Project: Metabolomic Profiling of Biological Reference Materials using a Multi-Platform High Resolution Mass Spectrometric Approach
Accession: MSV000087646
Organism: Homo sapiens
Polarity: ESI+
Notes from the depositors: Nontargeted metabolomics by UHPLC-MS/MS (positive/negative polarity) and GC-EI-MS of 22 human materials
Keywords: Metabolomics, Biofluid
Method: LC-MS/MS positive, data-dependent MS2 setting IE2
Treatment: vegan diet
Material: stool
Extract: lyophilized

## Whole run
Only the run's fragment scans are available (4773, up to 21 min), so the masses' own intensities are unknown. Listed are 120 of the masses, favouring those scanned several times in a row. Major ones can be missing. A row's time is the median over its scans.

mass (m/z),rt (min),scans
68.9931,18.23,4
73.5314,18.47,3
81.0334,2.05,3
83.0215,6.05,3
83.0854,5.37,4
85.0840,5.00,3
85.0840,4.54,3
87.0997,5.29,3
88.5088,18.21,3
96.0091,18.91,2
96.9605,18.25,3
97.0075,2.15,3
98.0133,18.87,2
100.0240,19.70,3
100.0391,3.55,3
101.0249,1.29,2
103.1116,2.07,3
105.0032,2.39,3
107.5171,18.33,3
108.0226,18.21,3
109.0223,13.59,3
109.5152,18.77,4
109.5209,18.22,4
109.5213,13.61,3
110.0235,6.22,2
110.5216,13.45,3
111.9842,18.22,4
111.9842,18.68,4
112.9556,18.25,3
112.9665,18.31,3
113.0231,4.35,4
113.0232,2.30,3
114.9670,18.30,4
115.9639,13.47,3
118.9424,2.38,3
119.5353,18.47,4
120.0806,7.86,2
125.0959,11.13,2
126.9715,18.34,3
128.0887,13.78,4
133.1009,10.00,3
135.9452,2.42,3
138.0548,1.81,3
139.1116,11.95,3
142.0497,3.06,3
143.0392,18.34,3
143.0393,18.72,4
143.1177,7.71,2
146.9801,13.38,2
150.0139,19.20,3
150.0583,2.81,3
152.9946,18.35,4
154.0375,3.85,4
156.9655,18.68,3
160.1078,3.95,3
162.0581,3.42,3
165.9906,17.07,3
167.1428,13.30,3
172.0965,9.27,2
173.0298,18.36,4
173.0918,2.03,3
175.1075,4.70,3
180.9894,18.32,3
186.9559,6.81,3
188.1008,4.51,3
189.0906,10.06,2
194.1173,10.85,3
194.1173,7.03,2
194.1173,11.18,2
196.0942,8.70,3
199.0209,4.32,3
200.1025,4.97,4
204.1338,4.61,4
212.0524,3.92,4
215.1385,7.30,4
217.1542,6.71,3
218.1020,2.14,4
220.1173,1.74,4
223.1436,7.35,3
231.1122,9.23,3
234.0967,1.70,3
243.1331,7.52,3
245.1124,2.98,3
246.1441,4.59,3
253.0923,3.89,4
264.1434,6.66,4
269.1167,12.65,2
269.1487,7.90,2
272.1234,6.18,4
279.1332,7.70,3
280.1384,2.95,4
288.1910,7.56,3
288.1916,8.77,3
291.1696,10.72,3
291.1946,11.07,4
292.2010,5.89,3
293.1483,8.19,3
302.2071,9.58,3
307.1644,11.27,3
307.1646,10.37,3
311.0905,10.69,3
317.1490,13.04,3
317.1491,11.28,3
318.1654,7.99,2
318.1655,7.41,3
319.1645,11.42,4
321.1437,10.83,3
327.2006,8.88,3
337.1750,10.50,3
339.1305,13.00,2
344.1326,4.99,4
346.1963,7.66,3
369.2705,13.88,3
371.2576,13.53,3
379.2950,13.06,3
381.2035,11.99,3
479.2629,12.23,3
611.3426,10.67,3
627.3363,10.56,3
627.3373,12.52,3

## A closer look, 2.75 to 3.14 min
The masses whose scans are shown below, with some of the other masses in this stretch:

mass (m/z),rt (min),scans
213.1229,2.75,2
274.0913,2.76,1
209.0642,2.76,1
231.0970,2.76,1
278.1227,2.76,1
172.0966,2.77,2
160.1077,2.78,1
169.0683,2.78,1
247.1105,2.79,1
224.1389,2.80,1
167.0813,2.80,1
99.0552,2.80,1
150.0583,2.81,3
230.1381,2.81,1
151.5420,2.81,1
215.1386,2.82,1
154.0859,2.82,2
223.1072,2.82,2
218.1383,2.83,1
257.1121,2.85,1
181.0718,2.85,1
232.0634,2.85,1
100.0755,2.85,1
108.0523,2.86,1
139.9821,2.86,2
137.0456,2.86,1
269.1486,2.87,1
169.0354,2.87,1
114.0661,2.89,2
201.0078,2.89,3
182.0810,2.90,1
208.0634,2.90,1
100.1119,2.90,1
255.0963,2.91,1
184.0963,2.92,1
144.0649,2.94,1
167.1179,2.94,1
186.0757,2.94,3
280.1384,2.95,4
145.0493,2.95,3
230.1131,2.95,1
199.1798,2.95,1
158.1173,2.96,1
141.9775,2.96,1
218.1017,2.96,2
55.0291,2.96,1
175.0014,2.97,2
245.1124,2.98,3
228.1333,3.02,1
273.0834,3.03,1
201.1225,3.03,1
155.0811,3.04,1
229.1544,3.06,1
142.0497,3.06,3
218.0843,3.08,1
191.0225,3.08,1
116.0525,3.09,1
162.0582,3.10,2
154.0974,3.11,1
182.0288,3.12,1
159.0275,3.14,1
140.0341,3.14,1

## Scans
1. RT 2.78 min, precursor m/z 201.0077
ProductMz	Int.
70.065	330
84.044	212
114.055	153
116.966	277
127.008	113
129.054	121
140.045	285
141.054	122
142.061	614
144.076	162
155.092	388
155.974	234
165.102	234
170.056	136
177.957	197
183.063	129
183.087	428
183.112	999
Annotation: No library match. No confident formula. Precursor loses C2H2O3 to 127.008.

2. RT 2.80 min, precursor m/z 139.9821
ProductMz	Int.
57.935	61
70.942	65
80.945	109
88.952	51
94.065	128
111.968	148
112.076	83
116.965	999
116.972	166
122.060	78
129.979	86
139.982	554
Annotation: Reads as inorganic or metal-containing ion.

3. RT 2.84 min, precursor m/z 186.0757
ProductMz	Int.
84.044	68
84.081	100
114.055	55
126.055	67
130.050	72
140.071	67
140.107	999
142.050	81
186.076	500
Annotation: Composition C8H12NO4+; not identified further.

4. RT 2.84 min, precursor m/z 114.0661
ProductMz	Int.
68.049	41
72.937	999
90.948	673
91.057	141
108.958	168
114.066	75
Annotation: Composition C4H8N3O+; not identified further. A better scan would help confirm this. Some main peaks are unassigned, so the spectrum may be mixed.

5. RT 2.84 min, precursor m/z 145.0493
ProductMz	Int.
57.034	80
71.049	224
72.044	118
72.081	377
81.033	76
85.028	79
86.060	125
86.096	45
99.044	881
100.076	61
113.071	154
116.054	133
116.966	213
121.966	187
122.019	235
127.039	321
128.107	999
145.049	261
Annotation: Composition C6H9O4+; not identified further. Some main peaks are unassigned, so the spectrum may be mixed.

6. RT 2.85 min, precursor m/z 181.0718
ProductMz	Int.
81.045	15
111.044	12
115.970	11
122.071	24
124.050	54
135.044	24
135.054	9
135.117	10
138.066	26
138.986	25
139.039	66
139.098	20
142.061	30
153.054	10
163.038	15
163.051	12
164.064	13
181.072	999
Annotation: Best ion formula, uncertain: C7H9N4O2+.

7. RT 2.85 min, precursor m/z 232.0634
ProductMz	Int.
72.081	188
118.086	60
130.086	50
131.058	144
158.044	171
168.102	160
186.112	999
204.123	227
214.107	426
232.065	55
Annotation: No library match. No confident formula. Low-mass fragments fit 158.044 C6H8NO4+, 118.086 C5H12NO2+, 72.081 C4H10N+.

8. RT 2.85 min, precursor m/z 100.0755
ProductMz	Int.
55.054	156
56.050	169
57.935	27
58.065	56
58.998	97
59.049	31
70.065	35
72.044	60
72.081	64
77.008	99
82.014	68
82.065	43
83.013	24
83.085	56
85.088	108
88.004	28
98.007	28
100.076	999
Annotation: Composition C5H10NO+; not identified further.
Candidates for C5H11NO2 [M+H-H2O]+, with the chance of each:
  VALINE, CC(C)C(N)C(=O)O 6%
  5-aminopentanoate, NCCCCC(=O)O 6%
  not listed 88%
Fragment ions:
  100.076 precursor
  82.065 C5H8N+ (H2O lost)
  72.081 C4H10N+ (CO lost)
  72.044 C3H6NO+ (C2H4 lost)
  70.065 C4H8N+ (CH2O lost)
  59.049 C3H7O+ (C2H3N lost)
  58.065 C3H8N+ (C2H2O lost)
  56.050 C3H6N+ (C2H4O lost)
  55.054 C4H7+ (CH3NO lost)

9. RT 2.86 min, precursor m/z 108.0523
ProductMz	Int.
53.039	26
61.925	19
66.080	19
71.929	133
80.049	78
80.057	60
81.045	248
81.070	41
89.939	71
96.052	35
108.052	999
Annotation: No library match. No confident formula. Precursor loses CO to 80.057.

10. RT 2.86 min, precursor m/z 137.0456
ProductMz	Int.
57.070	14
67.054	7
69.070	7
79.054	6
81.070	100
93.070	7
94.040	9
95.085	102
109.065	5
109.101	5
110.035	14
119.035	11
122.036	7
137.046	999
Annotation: C5H5N4O+; most likely C5H4N4O as [M+H]+. No structure assigned.

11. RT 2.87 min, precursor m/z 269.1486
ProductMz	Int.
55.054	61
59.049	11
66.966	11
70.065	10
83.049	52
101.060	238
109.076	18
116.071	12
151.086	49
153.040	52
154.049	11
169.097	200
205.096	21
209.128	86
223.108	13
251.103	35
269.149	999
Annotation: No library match. Ranked ion formulas (unconfirmed): C13H21N2O4+, score 0.70. Top candidate: [M+H]+ of C13H20N2O4. Under C13H21N2O4+: peaks explained: 223.108 C11H15N2O3+, 209.128 C11H17N2O2+, 169.097 C8H13N2O2+, 154.049 C7H8NO3+, 151.086 C8H11N2O+, 116.071 C5H10NO2+, 109.076 C6H9N2+, 101.060 C5H9O2+, 83.049 C5H7O+, 70.065 C4H8N+, 59.049 C3H7O+, 55.054 C4H7+. Precursor loses C2H4O2 to 209.128.

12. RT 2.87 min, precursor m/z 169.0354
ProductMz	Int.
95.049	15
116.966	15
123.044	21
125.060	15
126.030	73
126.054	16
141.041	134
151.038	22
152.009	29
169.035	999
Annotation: Tentatively Uric acid, O=c1[nH]c(=O)c2[nH]c(O)nc2[nH]1 (C5H4N4O3, [M+H]+). Likely class: Imidazopyrimidines.
Candidates for C5H4N4O3 [M+H]+, with the chance of each:
  Uric acid, O=c1[nH]c(=O)c2[nH]c(O)nc2[nH]1 66%
  2,4-dihydro-1H-pyrazolo[4,3-d]pyrimidine-3,5,7-trione, O=c1[nH]c(=O)c2[nH][nH]c(=O)c2[nH]1 9%
  not listed 25%
Fragment ions:
  169.035 precursor
  141.041 C4H5N4O2+ (CO lost)
  126.030 C4H4N3O2+ (HNCO lost)

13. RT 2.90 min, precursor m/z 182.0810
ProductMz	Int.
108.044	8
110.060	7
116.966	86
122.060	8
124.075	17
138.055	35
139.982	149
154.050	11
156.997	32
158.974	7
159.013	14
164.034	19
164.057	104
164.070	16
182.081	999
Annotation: Best ion formula, uncertain: C9H12NO3+.

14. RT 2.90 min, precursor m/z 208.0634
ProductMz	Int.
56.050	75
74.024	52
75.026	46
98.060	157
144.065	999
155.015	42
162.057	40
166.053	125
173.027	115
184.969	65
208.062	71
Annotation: C7H14NO4S+; most likely C7H13NO4S as [M+H]+. No structure assigned. Likely class: Carboxylic acids and derivatives.
Candidates for C7H13NO4S [M+H]+, with the chance of each:
  N-Acetylmethionine sulfoxide, CC(=O)NC(CCS(C)=O)C(=O)O 23%
  not listed 77%
Fragment ions:
  208.062 precursor
  173.027 C7H9O3S+ (H2O + NH3 lost)
  166.053 C5H12NO3S+ (C2H2O lost)
  162.057 C6H12NO2S+ (CH2O2 lost)
  155.015 C7H7O2S+ (2 H2O + NH3 lost)
  144.065 C6H10NO3+ (CH4OS lost)
  98.060 C5H8NO+
  75.026 C3H7S+
  74.024 C2H4NO2+
  56.050 C3H6N+

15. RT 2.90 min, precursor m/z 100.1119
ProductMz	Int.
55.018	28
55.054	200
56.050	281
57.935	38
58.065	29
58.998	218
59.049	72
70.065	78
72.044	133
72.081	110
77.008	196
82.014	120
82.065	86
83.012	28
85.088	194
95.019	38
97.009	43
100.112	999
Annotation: C6H14N+; most likely C6H13N as [M+H]+. No structure assigned.

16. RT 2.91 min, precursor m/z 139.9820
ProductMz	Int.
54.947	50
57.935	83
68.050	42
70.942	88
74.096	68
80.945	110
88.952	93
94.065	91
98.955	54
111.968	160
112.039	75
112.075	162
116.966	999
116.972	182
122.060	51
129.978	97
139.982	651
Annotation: Reads as inorganic or metal-containing ion.

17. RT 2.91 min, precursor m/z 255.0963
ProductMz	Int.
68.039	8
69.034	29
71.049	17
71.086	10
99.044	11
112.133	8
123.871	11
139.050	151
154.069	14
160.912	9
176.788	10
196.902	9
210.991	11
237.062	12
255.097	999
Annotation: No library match. No confident formula. Low-mass fragments fit 139.050 C6H7N2O2+, 99.044 C5H7O2+, 71.086 C5H11+, 71.049 C4H7O+, 69.034 C4H5O+.

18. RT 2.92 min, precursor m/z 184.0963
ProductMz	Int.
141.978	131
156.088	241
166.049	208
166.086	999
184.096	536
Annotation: Composition C9H14NO3+; not identified further. May be an in-source fragment.
Fragment ions:
  184.096 precursor
  166.086 C9H12NO2+ (H2O lost)

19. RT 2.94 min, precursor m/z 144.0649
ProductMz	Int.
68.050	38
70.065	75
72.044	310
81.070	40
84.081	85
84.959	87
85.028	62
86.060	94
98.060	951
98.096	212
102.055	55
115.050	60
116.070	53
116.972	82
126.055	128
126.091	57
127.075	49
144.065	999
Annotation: Composition C6H10NO3+; not identified further.
Fragment ions:
  144.065 precursor
  126.055 C6H8NO2+ (H2O lost)
  116.070 C5H10NO2+ (CO lost)
  102.055 C4H8NO2+ (C2H2O lost)
  98.060 C5H8NO+ (CH2O2 lost)
  86.060 C4H8NO+ (C2H2O2 lost)
  85.028 C4H5O2+ (C2H5NO lost)
  72.044 C3H6NO+ (C3H4O2 lost)
  70.065 C4H8N+ (C2H2O3 lost)
  68.050 C4H6N+ (C2H4O3 lost)

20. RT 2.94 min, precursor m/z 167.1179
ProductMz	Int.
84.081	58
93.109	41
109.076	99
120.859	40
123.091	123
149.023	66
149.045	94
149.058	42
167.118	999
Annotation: Best ion formula, uncertain: C9H15N2O+. A better scan would help confirm this.

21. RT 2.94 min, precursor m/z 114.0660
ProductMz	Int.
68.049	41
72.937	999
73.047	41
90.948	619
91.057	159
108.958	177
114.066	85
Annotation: Composition C4H8N3O+; not identified further. A better scan would help confirm this. Some main peaks are unassigned, so the spectrum may be mixed.

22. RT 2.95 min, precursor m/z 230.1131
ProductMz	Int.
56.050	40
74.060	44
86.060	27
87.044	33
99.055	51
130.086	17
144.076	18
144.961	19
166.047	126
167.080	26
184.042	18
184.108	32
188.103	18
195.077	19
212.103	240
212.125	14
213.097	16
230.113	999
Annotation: Best ion formula, uncertain: C9H16N3O4+.
Fragment ions:
  230.113 precursor
  212.103 C9H14N3O3+ (H2O lost)
  188.103 C7H14N3O3+ (C2H2O lost)
  184.108 C8H14N3O2+ (CH2O2 lost)
  167.080 C8H11N2O2+ (CH5NO2 lost)
  144.076 C5H10N3O2+ (C4H6O2 lost)
  130.086 C6H12NO2+
  99.055 C4H7N2O+
  87.044 C4H7O2+
  86.060 C4H8NO+
  74.060 C3H8NO+
  56.050 C3H6N+

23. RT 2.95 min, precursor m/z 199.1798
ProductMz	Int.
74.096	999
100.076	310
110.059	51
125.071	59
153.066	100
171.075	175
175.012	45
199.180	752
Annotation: C11H23N2O+; most likely C11H22N2O as [M+H]+. No structure assigned.
Candidates for C11H22N2O [M+H]+, with the chance of each:
  3-cyclohexyl-1,1-diethylurea, CCN(CC)C(=O)NC1CCCCC1 15%
  not listed 85%
Fragment ions:
  199.180 precursor
  100.076 C5H10NO+ (C6H13N lost)
  74.096 C4H12N+

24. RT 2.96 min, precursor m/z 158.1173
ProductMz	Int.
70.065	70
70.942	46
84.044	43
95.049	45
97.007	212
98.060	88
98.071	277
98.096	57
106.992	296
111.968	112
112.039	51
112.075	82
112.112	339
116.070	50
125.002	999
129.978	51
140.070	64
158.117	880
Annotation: Best ion formula, uncertain: C8H16NO2+. A better scan would help confirm this.

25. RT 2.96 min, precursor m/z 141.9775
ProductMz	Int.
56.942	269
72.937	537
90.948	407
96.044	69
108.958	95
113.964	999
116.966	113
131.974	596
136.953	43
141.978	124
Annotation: Reads as inorganic or metal-containing ion.

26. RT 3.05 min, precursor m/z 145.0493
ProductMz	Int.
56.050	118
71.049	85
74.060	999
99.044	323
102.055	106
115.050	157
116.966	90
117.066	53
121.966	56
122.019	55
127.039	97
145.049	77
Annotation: Best ion formula, uncertain: C6H9O4+. Some main peaks are unassigned, so the spectrum may be mixed.

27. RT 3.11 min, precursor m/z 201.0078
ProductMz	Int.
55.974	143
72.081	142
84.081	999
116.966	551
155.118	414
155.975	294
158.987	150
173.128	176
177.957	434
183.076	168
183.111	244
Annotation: Reads as inorganic or metal-containing ion. A better scan would help confirm this.

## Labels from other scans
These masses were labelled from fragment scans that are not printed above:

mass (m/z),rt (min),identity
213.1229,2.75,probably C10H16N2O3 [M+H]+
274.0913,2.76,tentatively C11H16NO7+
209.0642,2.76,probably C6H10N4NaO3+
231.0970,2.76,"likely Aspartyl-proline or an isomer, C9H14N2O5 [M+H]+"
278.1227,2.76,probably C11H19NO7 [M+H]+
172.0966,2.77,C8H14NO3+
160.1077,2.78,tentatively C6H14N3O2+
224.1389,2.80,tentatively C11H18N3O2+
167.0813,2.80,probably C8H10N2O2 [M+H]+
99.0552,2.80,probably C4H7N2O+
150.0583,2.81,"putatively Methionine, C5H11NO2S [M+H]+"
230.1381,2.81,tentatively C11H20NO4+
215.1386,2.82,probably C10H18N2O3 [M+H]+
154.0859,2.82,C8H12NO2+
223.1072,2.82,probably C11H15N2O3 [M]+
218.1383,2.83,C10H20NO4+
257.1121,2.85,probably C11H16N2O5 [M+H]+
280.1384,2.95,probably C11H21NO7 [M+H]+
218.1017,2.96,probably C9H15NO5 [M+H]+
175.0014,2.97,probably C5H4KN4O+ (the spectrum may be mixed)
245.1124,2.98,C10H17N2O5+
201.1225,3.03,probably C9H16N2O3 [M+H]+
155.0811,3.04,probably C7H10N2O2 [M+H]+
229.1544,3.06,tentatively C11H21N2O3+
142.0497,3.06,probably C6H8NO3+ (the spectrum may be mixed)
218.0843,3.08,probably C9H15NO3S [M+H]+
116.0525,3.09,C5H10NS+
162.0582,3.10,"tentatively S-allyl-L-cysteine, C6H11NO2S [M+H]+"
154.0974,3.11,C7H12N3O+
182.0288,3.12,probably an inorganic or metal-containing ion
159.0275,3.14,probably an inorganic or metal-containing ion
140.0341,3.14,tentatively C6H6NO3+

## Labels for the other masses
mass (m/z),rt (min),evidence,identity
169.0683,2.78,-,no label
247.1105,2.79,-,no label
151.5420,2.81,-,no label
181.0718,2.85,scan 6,tentatively C7H9N4O2+
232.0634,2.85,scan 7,no label
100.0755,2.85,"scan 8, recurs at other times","C5H10NO+ (perhaps background, or a peak's tail)"
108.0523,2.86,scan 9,no label
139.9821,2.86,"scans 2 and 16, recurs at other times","probably an inorganic or metal-containing ion (perhaps background, or a peak's tail)"
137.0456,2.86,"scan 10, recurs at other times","probably C5H4N4O [M+H]+ (perhaps background, or a peak's tail)"
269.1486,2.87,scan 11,no label
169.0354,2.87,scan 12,"tentatively Uric acid, C5H4N4O3 [M+H]+"
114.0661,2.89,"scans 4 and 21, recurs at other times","probably C4H8N3O+ (the spectrum may be mixed) (perhaps background, or a peak's tail)"
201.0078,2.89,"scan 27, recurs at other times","probably an inorganic or metal-containing ion (perhaps background, or a peak's tail)"
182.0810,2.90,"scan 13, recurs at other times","tentatively C9H12NO3+ (perhaps background, or a peak's tail)"
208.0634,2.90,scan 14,probably C7H13NO4S [M+H]+
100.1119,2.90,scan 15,probably C6H13N [M+H]+
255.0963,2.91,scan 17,no label
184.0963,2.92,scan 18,C9H14NO3+
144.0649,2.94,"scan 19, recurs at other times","C6H10NO3+ (perhaps background, or a peak's tail)"
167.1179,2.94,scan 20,tentatively C9H15N2O+
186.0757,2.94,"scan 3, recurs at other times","probably C8H12NO4+ (perhaps background, or a peak's tail)"
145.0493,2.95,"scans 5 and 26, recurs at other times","probably C6H9O4+ (the spectrum may be mixed) (perhaps background, or a peak's tail)"
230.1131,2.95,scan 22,tentatively C9H16N3O4+
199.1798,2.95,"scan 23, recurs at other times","probably C11H22N2O [M+H]+ (perhaps background, or a peak's tail)"
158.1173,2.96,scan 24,tentatively C8H16NO2+
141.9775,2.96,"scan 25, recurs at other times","probably an inorganic or metal-containing ion (perhaps background, or a peak's tail)"
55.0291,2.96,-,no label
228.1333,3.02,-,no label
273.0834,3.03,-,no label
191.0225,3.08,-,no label